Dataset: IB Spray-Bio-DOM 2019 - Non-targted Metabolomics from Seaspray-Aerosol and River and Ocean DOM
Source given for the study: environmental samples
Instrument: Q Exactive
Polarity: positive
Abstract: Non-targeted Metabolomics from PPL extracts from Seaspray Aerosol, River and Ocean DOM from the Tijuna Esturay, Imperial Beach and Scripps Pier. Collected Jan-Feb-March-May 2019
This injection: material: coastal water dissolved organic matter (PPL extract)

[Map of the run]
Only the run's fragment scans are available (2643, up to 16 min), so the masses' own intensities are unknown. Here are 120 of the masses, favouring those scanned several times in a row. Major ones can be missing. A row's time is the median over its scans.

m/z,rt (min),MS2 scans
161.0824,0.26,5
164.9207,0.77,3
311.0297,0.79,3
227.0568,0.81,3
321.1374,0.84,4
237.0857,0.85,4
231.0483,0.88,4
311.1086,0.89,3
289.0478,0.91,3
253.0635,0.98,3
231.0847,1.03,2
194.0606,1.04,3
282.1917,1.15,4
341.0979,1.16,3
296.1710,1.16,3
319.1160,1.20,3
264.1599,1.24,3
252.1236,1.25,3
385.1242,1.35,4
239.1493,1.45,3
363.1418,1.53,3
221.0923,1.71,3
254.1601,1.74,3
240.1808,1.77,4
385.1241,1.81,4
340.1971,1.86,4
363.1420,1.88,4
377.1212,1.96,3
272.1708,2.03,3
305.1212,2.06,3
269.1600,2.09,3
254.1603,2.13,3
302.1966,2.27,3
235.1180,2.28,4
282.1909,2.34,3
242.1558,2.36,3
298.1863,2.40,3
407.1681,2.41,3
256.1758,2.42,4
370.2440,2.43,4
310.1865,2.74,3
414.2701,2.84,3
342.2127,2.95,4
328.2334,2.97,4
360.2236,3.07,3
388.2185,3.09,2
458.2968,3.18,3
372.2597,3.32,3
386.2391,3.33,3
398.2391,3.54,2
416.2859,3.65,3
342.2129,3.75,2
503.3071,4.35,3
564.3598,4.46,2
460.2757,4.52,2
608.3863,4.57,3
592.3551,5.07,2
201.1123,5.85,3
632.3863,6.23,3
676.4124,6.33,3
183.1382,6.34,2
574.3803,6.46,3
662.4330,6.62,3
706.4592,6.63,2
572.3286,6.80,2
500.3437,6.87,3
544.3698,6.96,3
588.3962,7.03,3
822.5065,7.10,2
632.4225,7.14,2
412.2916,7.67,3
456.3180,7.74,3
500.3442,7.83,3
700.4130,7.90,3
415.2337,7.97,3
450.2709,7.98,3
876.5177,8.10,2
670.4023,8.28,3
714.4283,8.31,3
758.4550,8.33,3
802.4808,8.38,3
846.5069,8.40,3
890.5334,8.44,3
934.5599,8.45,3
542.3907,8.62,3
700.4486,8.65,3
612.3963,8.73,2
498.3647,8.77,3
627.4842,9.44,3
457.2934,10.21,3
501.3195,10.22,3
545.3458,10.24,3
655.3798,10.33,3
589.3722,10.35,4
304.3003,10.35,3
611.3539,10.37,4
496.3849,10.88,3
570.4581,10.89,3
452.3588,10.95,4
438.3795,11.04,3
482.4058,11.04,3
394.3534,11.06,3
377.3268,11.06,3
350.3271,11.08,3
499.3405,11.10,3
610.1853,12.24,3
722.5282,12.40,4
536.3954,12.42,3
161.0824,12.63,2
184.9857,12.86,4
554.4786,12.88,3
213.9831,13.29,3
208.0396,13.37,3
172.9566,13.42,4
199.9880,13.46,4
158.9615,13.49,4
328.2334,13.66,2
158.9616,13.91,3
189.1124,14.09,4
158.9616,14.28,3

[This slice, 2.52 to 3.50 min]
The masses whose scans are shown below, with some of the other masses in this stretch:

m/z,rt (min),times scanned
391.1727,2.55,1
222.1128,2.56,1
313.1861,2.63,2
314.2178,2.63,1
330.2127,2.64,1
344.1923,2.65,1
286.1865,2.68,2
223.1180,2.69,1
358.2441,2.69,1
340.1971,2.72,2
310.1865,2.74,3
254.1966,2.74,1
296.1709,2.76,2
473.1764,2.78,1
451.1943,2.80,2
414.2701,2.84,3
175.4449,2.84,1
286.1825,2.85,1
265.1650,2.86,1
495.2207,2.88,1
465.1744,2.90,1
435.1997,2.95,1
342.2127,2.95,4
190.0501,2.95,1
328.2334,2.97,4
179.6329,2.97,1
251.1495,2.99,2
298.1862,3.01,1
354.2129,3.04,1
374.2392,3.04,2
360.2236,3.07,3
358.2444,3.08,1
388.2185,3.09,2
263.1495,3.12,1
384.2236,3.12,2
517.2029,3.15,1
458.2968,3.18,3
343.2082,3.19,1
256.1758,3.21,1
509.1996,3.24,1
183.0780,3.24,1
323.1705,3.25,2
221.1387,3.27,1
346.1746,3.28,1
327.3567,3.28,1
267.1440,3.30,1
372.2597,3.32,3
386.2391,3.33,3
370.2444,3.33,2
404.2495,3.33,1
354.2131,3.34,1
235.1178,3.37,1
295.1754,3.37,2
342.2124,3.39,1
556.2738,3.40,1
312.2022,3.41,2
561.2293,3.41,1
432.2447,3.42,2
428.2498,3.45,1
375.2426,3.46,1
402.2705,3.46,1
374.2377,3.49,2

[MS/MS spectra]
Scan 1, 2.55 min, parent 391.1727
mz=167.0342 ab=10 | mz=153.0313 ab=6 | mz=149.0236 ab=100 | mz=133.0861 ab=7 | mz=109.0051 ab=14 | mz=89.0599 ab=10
Small ions: 89.0599 C4H9O2+. Formula candidates: C19H28NaO7+ 0.33. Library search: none.

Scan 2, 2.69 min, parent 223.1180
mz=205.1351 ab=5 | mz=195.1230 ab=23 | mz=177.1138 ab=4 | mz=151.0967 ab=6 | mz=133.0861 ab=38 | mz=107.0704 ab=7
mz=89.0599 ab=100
Tentatively 2-[2-[2-(2-hydroxyethoxy)ethoxy]ethoxy]ethyl formate, O=COCCOCCOCCOCCO (C9H18O6, [M+H]+).
Possible structures for C9H18O6 [M+H]+ (probability):
- 2-[2-[2-(2-hydroxyethoxy)ethoxy]ethoxy]ethyl formate, O=COCCOCCOCCOCCO: 52%
- other: 48%
Fragment ions:
- m/z 89.0599 C4H9O2+
- m/z 107.0704 C4H11O3+
- m/z 151.0967 C6H15O4+ (C3H4O2 lost)
- m/z 195.1230 C8H19O5+ (CO lost)

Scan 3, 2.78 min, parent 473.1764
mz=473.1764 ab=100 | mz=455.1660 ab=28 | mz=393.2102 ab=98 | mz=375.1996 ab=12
C16H35NaO12P+; most likely C16H35O12P as [M+Na]+. No structure assigned. Likely class: Organic phosphoric acids and derivatives.
Possible structures for C16H35O12P [M+Na]+ (probability):
- O=P(O)(O)OCCOCCOCCOCCOCCOCCOCCOCCO (in silico): 19%
- other: 81%
Fragment ions:
- m/z 375.1996 C16H32NaO8+ (H3PO4 lost)
- m/z 393.2102 C16H34NaO9+ (HPO3 lost)
- m/z 455.1660 C16H33NaO11P+ (H2O lost)
- m/z 473.1764 C16H35NaO12P+ precursor

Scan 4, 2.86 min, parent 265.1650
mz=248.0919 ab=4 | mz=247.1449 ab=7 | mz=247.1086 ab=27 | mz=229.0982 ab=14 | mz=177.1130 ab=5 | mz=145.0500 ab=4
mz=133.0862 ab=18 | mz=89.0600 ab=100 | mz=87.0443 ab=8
C12H25O6+; most likely C12H24O6 as [M+H]+. No structure assigned.
Possible structures (probability):
- 18-Crown-6, C1COCCOCCOCCOCCOCCO1 as [M+H]+: 6%
- Hexaethylene glycol, OCCOCCOCCOCCOCCOCCO as [M+H-H2O]+: 4%
- other: 90%
Fragment ions:
- m/z 87.0443 C4H7O2+
- m/z 89.0600 C4H9O2+
- m/z 145.0500 C6H9O4+

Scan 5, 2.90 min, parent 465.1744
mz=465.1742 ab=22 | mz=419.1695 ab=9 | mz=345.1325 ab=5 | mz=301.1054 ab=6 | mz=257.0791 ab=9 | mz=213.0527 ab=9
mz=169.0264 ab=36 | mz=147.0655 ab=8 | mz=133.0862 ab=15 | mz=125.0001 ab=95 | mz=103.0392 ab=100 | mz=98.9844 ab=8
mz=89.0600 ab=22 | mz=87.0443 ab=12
Ion formula probably C21H30NaO10+.
Fragment ions:
- m/z 87.0443 C4H7O2+
- m/z 89.0600 C4H9O2+
- m/z 103.0392 C4H7O3+
- m/z 147.0655 C6H11O4+
- m/z 169.0264 C9H6NaO2+
- m/z 213.0527 C11H10NaO3+
- m/z 257.0791 C13H14NaO4+
- m/z 301.1054 C15H18NaO5+
- m/z 345.1325 C17H22NaO6+
- m/z 419.1695 C20H28NaO8+ (CH2O2 lost)
- m/z 465.1742 C21H30NaO10+ precursor

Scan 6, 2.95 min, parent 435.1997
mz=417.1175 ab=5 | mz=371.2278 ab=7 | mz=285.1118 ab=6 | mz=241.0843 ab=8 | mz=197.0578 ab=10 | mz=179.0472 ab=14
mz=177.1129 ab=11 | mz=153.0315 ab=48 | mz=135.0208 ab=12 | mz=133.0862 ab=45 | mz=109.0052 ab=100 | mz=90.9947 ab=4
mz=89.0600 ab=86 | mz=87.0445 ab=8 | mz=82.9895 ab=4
Ion formula probably C18H36KO9+. Another ion of the same compound would help confirm this.
Fragment ions:
- m/z 82.9895 C2H4KO+
- m/z 87.0445 C4H7O2+
- m/z 89.0600 C4H9O2+
- m/z 90.9947 C4H4K+
- m/z 109.0052 C4H6KO+
- m/z 135.0208 C6H8KO+
- m/z 153.0315 C6H10KO2+
- m/z 179.0472 C8H12KO2+
- m/z 197.0578 C8H14KO3+
- m/z 241.0843 C10H18KO4+
- m/z 371.2278 C16H35O9+ (C2HK lost)

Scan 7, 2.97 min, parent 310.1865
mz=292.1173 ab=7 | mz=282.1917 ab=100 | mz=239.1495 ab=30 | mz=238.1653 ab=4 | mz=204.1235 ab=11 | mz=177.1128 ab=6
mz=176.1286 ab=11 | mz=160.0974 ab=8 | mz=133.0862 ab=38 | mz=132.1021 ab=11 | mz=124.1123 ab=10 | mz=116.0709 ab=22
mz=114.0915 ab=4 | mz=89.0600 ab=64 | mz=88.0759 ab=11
Ion formula probably C13H28NO7+.
Possible structures for C13H27NO7 [M+H]+ (probability):
- O=CNCCOCCOCCOCCOCCOCCO (in silico): 11%
- other: 89%
Fragment ions:
- m/z 88.0759 C4H10NO+
- m/z 89.0600 C4H9O2+
- m/z 114.0915 C6H12NO+
- m/z 116.0709 C5H10NO2+
- m/z 124.1123 C8H14N+
- m/z 132.1021 C6H14NO2+
- m/z 160.0974 C7H14NO3+
- m/z 176.1286 C8H18NO3+
- m/z 204.1235 C9H18NO4+
- m/z 238.1653 C10H24NO5+ (C3H4O2 lost)
- m/z 239.1495 C10H23O6+ (C3H5NO lost)
- m/z 282.1917 C12H28NO6+ (CO lost)

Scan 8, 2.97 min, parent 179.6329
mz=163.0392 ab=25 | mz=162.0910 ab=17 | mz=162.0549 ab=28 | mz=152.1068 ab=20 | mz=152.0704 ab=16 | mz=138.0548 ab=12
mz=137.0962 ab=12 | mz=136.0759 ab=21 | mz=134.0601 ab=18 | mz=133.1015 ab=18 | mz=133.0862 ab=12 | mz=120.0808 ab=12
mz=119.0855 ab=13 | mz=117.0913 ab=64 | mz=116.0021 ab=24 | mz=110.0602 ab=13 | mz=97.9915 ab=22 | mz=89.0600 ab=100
No formula scored well. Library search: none.

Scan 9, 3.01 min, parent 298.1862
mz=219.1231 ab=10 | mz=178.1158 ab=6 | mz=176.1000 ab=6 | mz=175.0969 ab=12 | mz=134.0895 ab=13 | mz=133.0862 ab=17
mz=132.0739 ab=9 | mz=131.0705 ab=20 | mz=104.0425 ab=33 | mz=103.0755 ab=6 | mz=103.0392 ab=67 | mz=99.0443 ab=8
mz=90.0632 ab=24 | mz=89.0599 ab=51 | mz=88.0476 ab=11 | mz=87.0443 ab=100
C12H28NO7+; most likely C12H24O7 as [M+NH4]+. No structure assigned. This scan alone may not settle the call.
Possible structures for C12H24O7 [M+NH4]+ (probability):
- O=CCOCCOCCOCCOCCOCCO: 17%
- 1,4,7,10,13,16-hexaoxacyclooctadecan-2-ol, OC1COCCOCCOCCOCCOCCO1: 6%
- other: 77%
Fragment ions:
- m/z 87.0443 C4H7O2+
- m/z 89.0599 C4H9O2+
- m/z 99.0443 C5H7O2+
- m/z 103.0392 C4H7O3+
- m/z 103.0755 C5H11O2+
- m/z 131.0705 C6H11O3+
- m/z 219.1231 C10H19O5+

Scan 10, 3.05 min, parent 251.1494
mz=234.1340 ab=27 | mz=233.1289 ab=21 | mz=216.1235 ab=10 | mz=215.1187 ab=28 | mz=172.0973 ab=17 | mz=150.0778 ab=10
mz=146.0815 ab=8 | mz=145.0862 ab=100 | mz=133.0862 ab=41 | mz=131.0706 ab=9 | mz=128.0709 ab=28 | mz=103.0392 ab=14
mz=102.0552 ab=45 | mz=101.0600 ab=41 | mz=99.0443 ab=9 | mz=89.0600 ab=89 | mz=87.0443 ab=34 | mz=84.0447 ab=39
Small ions: 172.0973 C8H14NO3+, 145.0862 C7H13O3+, 131.0706 C6H11O3+, 128.0709 C6H10NO2+, 103.0392 C4H7O3+, 102.0552 C4H8NO2+, 101.0600 C5H9O2+, 89.0600 C4H9O2+, 87.0443 C4H7O2+, 84.0447 C4H6NO+. No formula scored well. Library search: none.

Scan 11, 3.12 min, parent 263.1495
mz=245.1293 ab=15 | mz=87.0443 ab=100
C12H23O6+; most likely C12H22O6 as [M+H]+. No structure assigned.
Fragment ions:
- m/z 87.0443 C4H7O2+

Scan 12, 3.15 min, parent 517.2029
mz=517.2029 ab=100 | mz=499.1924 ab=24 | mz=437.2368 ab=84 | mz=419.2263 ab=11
C18H39NaO13P+; most likely C18H39O13P as [M+Na]+. No structure assigned.
Possible structures for C18H39O13P [M+Na]+ (probability):
- O=P(O)(O)OCCOCCOCCOCCOCCOCCOCCOCCOCCO (in silico): 16%
- other: 84%
Fragment ions:
- m/z 419.2263 C18H36NaO9+ (H3PO4 lost)
- m/z 437.2368 C18H38NaO10+ (HPO3 lost)
- m/z 499.1924 C18H37NaO12P+ (H2O lost)
- m/z 517.2029 C18H39NaO13P+ precursor

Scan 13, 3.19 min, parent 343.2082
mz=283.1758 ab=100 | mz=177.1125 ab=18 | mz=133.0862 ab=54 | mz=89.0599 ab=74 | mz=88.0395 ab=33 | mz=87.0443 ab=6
Tentatively NC(=O)OCCOCCOCCOCCOCCOCCO (C13H27NO8, [M+NH4]+). Likely class: Carboxylic acids and derivatives.
Possible structures for C13H27NO8 [M+NH4]+ (probability):
- NC(=O)OCCOCCOCCOCCOCCOCCO: 62%
- other: 38%
Fragment ions:
- m/z 87.0443 C4H7O2+
- m/z 88.0395 C3H6NO2+
- m/z 89.0599 C4H9O2+
- m/z 283.1758 C12H27O7+ (CH4N2O lost)

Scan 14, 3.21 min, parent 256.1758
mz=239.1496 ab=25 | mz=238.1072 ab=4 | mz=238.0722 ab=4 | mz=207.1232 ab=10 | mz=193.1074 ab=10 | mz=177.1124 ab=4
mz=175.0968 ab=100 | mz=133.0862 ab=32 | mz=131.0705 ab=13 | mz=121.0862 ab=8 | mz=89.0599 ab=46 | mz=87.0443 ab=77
[M+NH4]+ of C10H22O6; a weak lead is 2-[2-[2-(2,2-dimethoxyethoxy)ethoxy]ethoxy]ethanol, COC(COCCOCCOCCO)OC or something close to it. Likely class: Organooxygen compounds.
Possible structures for C10H22O6 [M+NH4]+ (probability):
- 2-[2-[2-(2,2-dimethoxyethoxy)ethoxy]ethoxy]ethanol, COC(COCCOCCOCCO)OC: 46%
- pentaethylene glycol, OCCOCCOCCOCCOCCO: 5%
- 2-[2-(2,2-dimethoxyethoxy)ethoxy]-1,1-dimethoxyethane, COC(COCCOCC(OC)OC)OC: 5%
- other: 44%
Fragment ions:
- m/z 87.0443 C4H7O2+
- m/z 89.0599 C4H9O2+
- m/z 121.0862 C5H13O3+
- m/z 131.0705 C6H11O3+
- m/z 175.0968 C8H15O4+
- m/z 193.1074 C8H17O5+
- m/z 207.1232 C9H19O5+
- m/z 239.1496 C10H23O6+ (NH3 lost)

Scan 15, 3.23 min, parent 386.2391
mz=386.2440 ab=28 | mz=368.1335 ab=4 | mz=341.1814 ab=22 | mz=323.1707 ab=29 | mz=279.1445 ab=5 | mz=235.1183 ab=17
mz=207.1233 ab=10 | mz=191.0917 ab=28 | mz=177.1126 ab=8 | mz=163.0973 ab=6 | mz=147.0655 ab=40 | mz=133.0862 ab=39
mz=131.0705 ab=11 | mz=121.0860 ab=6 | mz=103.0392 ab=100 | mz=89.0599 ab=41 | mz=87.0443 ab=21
C16H36NO9+; most likely C16H32O9 as [M+NH4]+. No structure assigned.
Fragment ions:
- m/z 87.0443 C4H7O2+
- m/z 89.0599 C4H9O2+
- m/z 103.0392 C4H7O3+
- m/z 121.0860 C5H13O3+
- m/z 131.0705 C6H11O3+
- m/z 147.0655 C6H11O4+
- m/z 163.0973 C7H15O4+
- m/z 191.0917 C8H15O5+
- m/z 207.1233 C9H19O5+
- m/z 323.1707 C14H27O8+
- m/z 341.1814 C14H29O9+ (C2H7N lost)

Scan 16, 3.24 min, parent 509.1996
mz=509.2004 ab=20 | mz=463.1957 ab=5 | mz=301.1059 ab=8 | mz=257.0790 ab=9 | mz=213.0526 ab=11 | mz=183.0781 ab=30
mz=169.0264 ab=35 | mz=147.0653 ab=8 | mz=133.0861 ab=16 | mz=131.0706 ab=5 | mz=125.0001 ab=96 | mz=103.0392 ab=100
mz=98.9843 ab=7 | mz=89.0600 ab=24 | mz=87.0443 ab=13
Small ions: 147.0653 C6H11O4+, 103.0392 C4H7O3+, 89.0600 C4H9O2+, 87.0443 C4H7O2+. Formula candidates: C23H34NaO11+ 0.30. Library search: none.

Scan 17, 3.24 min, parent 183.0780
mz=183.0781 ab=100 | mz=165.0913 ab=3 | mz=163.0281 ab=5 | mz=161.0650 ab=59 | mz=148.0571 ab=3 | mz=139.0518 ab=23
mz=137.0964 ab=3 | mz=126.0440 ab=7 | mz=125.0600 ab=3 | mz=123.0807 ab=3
No formula scored well. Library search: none.

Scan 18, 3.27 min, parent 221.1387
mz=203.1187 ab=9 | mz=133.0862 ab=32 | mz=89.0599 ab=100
C10H21O5+; most likely C10H20O5 as [M+H]+. No structure assigned. Likely class: Organooxygen compounds.
Possible structures (probability):
- 15-Crown-5, C1COCCOCCOCCOCCO1 as [M+H]+: 38%
- 1,2,5,8,11-pentaoxacyclopentadecane, C1CCOOCCOCCOCCOC1 as [M+H]+: 7%
- pentaethylene glycol, OCCOCCOCCOCCOCCO as [M+H-H2O]+: 5%
- other: 50%
Fragment ions:
- m/z 89.0599 C4H9O2+

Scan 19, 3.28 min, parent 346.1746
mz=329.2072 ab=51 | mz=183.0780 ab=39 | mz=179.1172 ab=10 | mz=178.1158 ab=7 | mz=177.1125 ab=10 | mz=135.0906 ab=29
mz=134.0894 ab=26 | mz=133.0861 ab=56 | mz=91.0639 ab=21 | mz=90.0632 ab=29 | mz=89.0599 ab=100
Small ions: 89.0599 C4H9O2+. No formula scored well. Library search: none.

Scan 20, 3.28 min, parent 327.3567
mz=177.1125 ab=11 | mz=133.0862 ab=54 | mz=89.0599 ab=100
Small ions: 89.0599 C4H9O2+. No formula scored well. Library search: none.

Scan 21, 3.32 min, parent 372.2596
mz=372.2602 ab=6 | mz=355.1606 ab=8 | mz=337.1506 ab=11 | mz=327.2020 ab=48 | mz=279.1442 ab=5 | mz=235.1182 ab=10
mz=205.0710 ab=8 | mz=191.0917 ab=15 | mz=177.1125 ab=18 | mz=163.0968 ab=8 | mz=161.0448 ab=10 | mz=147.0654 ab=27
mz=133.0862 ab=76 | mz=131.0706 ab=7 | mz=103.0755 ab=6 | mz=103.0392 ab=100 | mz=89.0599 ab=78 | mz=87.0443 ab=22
C16H38NO8+; most likely C16H34O8 as [M+NH4]+. No structure assigned.
Possible structures for C16H34O8 [M+NH4]+ (probability):
- CCOCCOCCOCCOCCOCCOCCOCCO: 13%
- other: 87%
Fragment ions:
- m/z 87.0443 C4H7O2+
- m/z 89.0599 C4H9O2+
- m/z 103.0392 C4H7O3+
- m/z 103.0755 C5H11O2+
- m/z 131.0706 C6H11O3+
- m/z 147.0654 C6H11O4+
- m/z 161.0448 C6H9O5+
- m/z 163.0968 C7H15O4+
- m/z 191.0917 C8H15O5+
- m/z 327.2020 C14H31O8+ (C2H7N lost)
- m/z 372.2602 C16H38NO8+ precursor

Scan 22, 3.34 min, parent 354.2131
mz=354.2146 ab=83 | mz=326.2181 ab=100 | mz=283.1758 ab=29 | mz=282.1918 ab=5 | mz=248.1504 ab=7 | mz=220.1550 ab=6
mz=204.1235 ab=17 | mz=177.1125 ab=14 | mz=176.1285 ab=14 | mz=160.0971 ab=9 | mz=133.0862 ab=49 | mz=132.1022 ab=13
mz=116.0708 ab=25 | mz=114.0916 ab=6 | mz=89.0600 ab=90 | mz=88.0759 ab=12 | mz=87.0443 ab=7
Ion formula probably C15H32NO8+.
Fragment ions:
- m/z 87.0443 C4H7O2+
- m/z 88.0759 C4H10NO+
- m/z 89.0600 C4H9O2+
- m/z 114.0916 C6H12NO+
- m/z 116.0708 C5H10NO2+
- m/z 132.1022 C6H14NO2+
- m/z 160.0971 C7H14NO3+
- m/z 176.1285 C8H18NO3+
- m/z 204.1235 C9H18NO4+
- m/z 220.1550 C10H22NO4+
- m/z 248.1504 C11H22NO5+
- m/z 282.1918 C12H28NO6+ (C3H4O2 lost)
- m/z 283.1758 C12H27O7+ (C3H5NO lost)
- m/z 326.2181 C14H32NO7+ (CO lost)
- m/z 354.2146 C15H32NO8+ precursor

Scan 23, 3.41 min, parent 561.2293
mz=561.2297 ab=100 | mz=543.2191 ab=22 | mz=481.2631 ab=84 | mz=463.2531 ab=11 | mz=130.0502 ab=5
C20H43NaO14P+; most likely C20H43O14P as [M+Na]+. No structure assigned.
Possible structures for C20H43O14P [M+Na]+ (probability):
- O=P(O)(O)OCCOCCOCCOCCOCCOCCOCCOCCOCCOCCO (in silico): 16%
- other: 84%
Fragment ions:
- m/z 463.2531 C20H40NaO10+ (H3PO4 lost)
- m/z 481.2631 C20H42NaO11+ (HPO3 lost)
- m/z 543.2191 C20H41NaO13P+ (H2O lost)
- m/z 561.2297 C20H43NaO14P+ precursor

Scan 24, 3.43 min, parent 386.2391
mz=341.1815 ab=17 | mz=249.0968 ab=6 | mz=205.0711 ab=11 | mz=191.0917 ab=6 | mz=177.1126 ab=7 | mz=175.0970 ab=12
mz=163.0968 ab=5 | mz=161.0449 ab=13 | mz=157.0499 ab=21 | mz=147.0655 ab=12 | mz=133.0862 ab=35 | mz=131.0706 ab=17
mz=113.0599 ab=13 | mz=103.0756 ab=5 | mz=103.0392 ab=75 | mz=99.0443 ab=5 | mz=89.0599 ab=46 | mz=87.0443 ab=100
C16H36NO9+; most likely C16H32O9 as [M+NH4]+. No structure assigned.
Possible structures for C16H32O9 [M+NH4]+ (probability):
- CCOC(=O)COCCOCCOCCOCCOCCOCCO: 15%
- other: 85%
Fragment ions:
- m/z 87.0443 C4H7O2+
- m/z 89.0599 C4H9O2+
- m/z 99.0443 C5H7O2+
- m/z 103.0392 C4H7O3+
- m/z 103.0756 C5H11O2+
- m/z 113.0599 C6H9O2+
- m/z 131.0706 C6H11O3+
- m/z 147.0655 C6H11O4+
- m/z 157.0499 C7H9O4+
- m/z 161.0449 C6H9O5+
- m/z 163.0968 C7H15O4+
- m/z 175.0970 C8H15O4+
- m/z 191.0917 C8H15O5+
- m/z 205.0711 C8H13O6+
- m/z 341.1815 C14H29O9+ (C2H7N lost)

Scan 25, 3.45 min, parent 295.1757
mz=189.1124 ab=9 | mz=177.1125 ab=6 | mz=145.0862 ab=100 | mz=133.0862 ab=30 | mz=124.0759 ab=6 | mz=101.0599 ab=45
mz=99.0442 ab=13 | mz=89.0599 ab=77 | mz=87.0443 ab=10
Composition C13H27O7+; not identified further.
Fragment ions:
- m/z 87.0443 C4H7O2+
- m/z 89.0599 C4H9O2+
- m/z 99.0442 C5H7O2+
- m/z 101.0599 C5H9O2+
- m/z 145.0862 C7H13O3+
- m/z 189.1124 C9H17O4+

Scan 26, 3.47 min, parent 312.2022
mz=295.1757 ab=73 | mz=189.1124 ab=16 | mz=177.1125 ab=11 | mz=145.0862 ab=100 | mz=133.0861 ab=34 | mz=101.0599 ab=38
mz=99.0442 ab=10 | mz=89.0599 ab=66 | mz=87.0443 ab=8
C13H30NO7+; most likely C13H26O7 as [M+NH4]+. No structure assigned.
Possible structures for C13H26O7 [M+NH4]+ (probability):
- CCOC(=O)CCOCCOCCOCCOCCO: 22%
- other: 78%
Fragment ions:
- m/z 87.0443 C4H7O2+
- m/z 89.0599 C4H9O2+
- m/z 99.0442 C5H7O2+
- m/z 101.0599 C5H9O2+
- m/z 145.0862 C7H13O3+
- m/z 295.1757 C13H27O7+ (NH3 lost)

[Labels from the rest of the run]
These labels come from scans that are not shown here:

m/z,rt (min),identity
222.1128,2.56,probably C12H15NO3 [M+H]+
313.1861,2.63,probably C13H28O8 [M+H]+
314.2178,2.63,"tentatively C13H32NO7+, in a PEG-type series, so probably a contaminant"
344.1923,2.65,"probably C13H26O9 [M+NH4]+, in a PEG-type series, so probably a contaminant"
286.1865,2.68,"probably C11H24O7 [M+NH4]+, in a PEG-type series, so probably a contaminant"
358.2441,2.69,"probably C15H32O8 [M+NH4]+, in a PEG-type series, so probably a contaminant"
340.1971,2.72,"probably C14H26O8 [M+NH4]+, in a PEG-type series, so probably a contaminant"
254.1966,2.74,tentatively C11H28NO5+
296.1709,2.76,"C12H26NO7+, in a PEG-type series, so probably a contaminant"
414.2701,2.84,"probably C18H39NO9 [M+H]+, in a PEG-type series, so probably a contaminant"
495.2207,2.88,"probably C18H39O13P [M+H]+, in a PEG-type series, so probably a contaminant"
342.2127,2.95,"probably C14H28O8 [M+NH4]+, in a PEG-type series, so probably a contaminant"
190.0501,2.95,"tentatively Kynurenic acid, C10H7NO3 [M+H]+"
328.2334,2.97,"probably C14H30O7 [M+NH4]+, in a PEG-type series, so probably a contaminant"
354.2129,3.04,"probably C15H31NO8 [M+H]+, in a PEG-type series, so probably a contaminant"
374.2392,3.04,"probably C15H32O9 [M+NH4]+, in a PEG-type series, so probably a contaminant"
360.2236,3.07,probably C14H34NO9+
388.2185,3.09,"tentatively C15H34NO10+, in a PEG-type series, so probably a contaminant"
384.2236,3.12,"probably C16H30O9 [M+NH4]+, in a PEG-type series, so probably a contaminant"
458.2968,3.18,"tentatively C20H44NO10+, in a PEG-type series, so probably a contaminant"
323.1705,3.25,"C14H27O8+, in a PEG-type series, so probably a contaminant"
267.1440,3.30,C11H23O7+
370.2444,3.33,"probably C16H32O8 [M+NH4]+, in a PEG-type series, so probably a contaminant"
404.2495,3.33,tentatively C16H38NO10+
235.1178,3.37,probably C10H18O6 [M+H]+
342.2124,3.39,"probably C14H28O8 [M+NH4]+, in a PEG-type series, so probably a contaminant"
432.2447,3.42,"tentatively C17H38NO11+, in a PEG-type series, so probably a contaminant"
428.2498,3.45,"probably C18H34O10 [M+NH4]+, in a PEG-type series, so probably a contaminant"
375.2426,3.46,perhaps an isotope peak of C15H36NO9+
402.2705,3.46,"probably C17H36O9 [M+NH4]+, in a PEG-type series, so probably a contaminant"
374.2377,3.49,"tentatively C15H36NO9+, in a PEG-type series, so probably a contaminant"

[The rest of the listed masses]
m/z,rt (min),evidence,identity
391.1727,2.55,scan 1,no label
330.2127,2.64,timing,probably [M+NH4]+ of the molecule that gives 313.1861 (C13H28O8)
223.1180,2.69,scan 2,"tentatively 2-[2-[2-(2-hydroxyethoxy)ethoxy]ethoxy]ethyl formate, C9H18O6 [M+H]+, usually a lab contaminant"
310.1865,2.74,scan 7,"tentatively C13H28NO7+, in a PEG-type series, so probably a contaminant"
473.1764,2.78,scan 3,probably C16H35O12P [M+Na]+
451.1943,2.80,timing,probably [M+H]+ of the molecule that gives 473.1764 (C16H35O12P)
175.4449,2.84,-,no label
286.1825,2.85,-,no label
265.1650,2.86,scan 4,"probably C12H24O6 [M+H]+, in a PEG-type series, so probably a contaminant"
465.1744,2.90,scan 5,"tentatively C21H30NaO10+, in a PEG-type series, so probably a contaminant"
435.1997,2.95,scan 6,tentatively C18H36KO9+
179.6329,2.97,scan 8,no label
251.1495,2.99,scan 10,no label
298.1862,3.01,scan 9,"probably C12H24O7 [M+NH4]+, in a PEG-type series, so probably a contaminant"
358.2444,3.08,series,"likely a PEG-type polymer or detergent, one of a series with steps of C2H4O"
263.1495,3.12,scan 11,probably C12H22O6 [M+H]+
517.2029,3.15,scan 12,probably C18H39O13P [M+Na]+
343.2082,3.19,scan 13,"tentatively NC(=O)OCCOCCOCCOCCOCCOCCO, C13H27NO8 [M+NH4]+, usually a lab contaminant"
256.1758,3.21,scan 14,"tentatively 2-[2-[2-(2,2-dimethoxyethoxy)ethoxy]ethoxy]ethanol or an isomer, C10H22O6 [M+NH4]+, usually a lab contaminant"
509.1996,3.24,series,"likely a PEG-type polymer or detergent, one of a series with steps of C2H4O"
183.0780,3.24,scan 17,no label
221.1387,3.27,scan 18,"probably C10H20O5 [M+H]+, in a PEG-type series, so probably a contaminant"
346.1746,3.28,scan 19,no label
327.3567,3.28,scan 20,no label
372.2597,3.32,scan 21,"probably C16H34O8 [M+NH4]+, in a PEG-type series, so probably a contaminant"
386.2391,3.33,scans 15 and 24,"probably C16H32O9 [M+NH4]+, in a PEG-type series, so probably a contaminant"
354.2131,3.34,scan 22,"tentatively C15H32NO8+, in a PEG-type series, so probably a contaminant"
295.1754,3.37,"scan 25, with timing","probably [M+H]+ of the molecule that gives 312.2022 (C13H26O7), in a PEG-type series, so probably a contaminant"
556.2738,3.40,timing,probably [M+NH4]+ of the molecule that gives 561.2293 (C20H43O14P)
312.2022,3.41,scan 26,"probably C13H26O7 [M+NH4]+, in a PEG-type series, so probably a contaminant"
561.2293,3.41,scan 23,probably C20H43O14P [M+Na]+

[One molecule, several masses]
- At 2.63 min, 2 masses probably come from one molecule, C13H28O8: 313.1861 [M+H]+ and 330.2127 [M+NH4]+.
- At 2.78 min, 2 masses probably come from one molecule, C16H35O12P: 473.1764 [M+Na]+ and 451.1943 [M+H]+.
- At 3.41 min, 2 masses probably come from one molecule, C13H26O7, in a PEG-type series, so probably a contaminant: 312.2022 [M+NH4]+ and 295.1754 [M+H]+.
- At 3.41 min, 2 masses probably come from one molecule, C20H43O14P: 561.2293 [M+Na]+ and 556.2738 [M+NH4]+.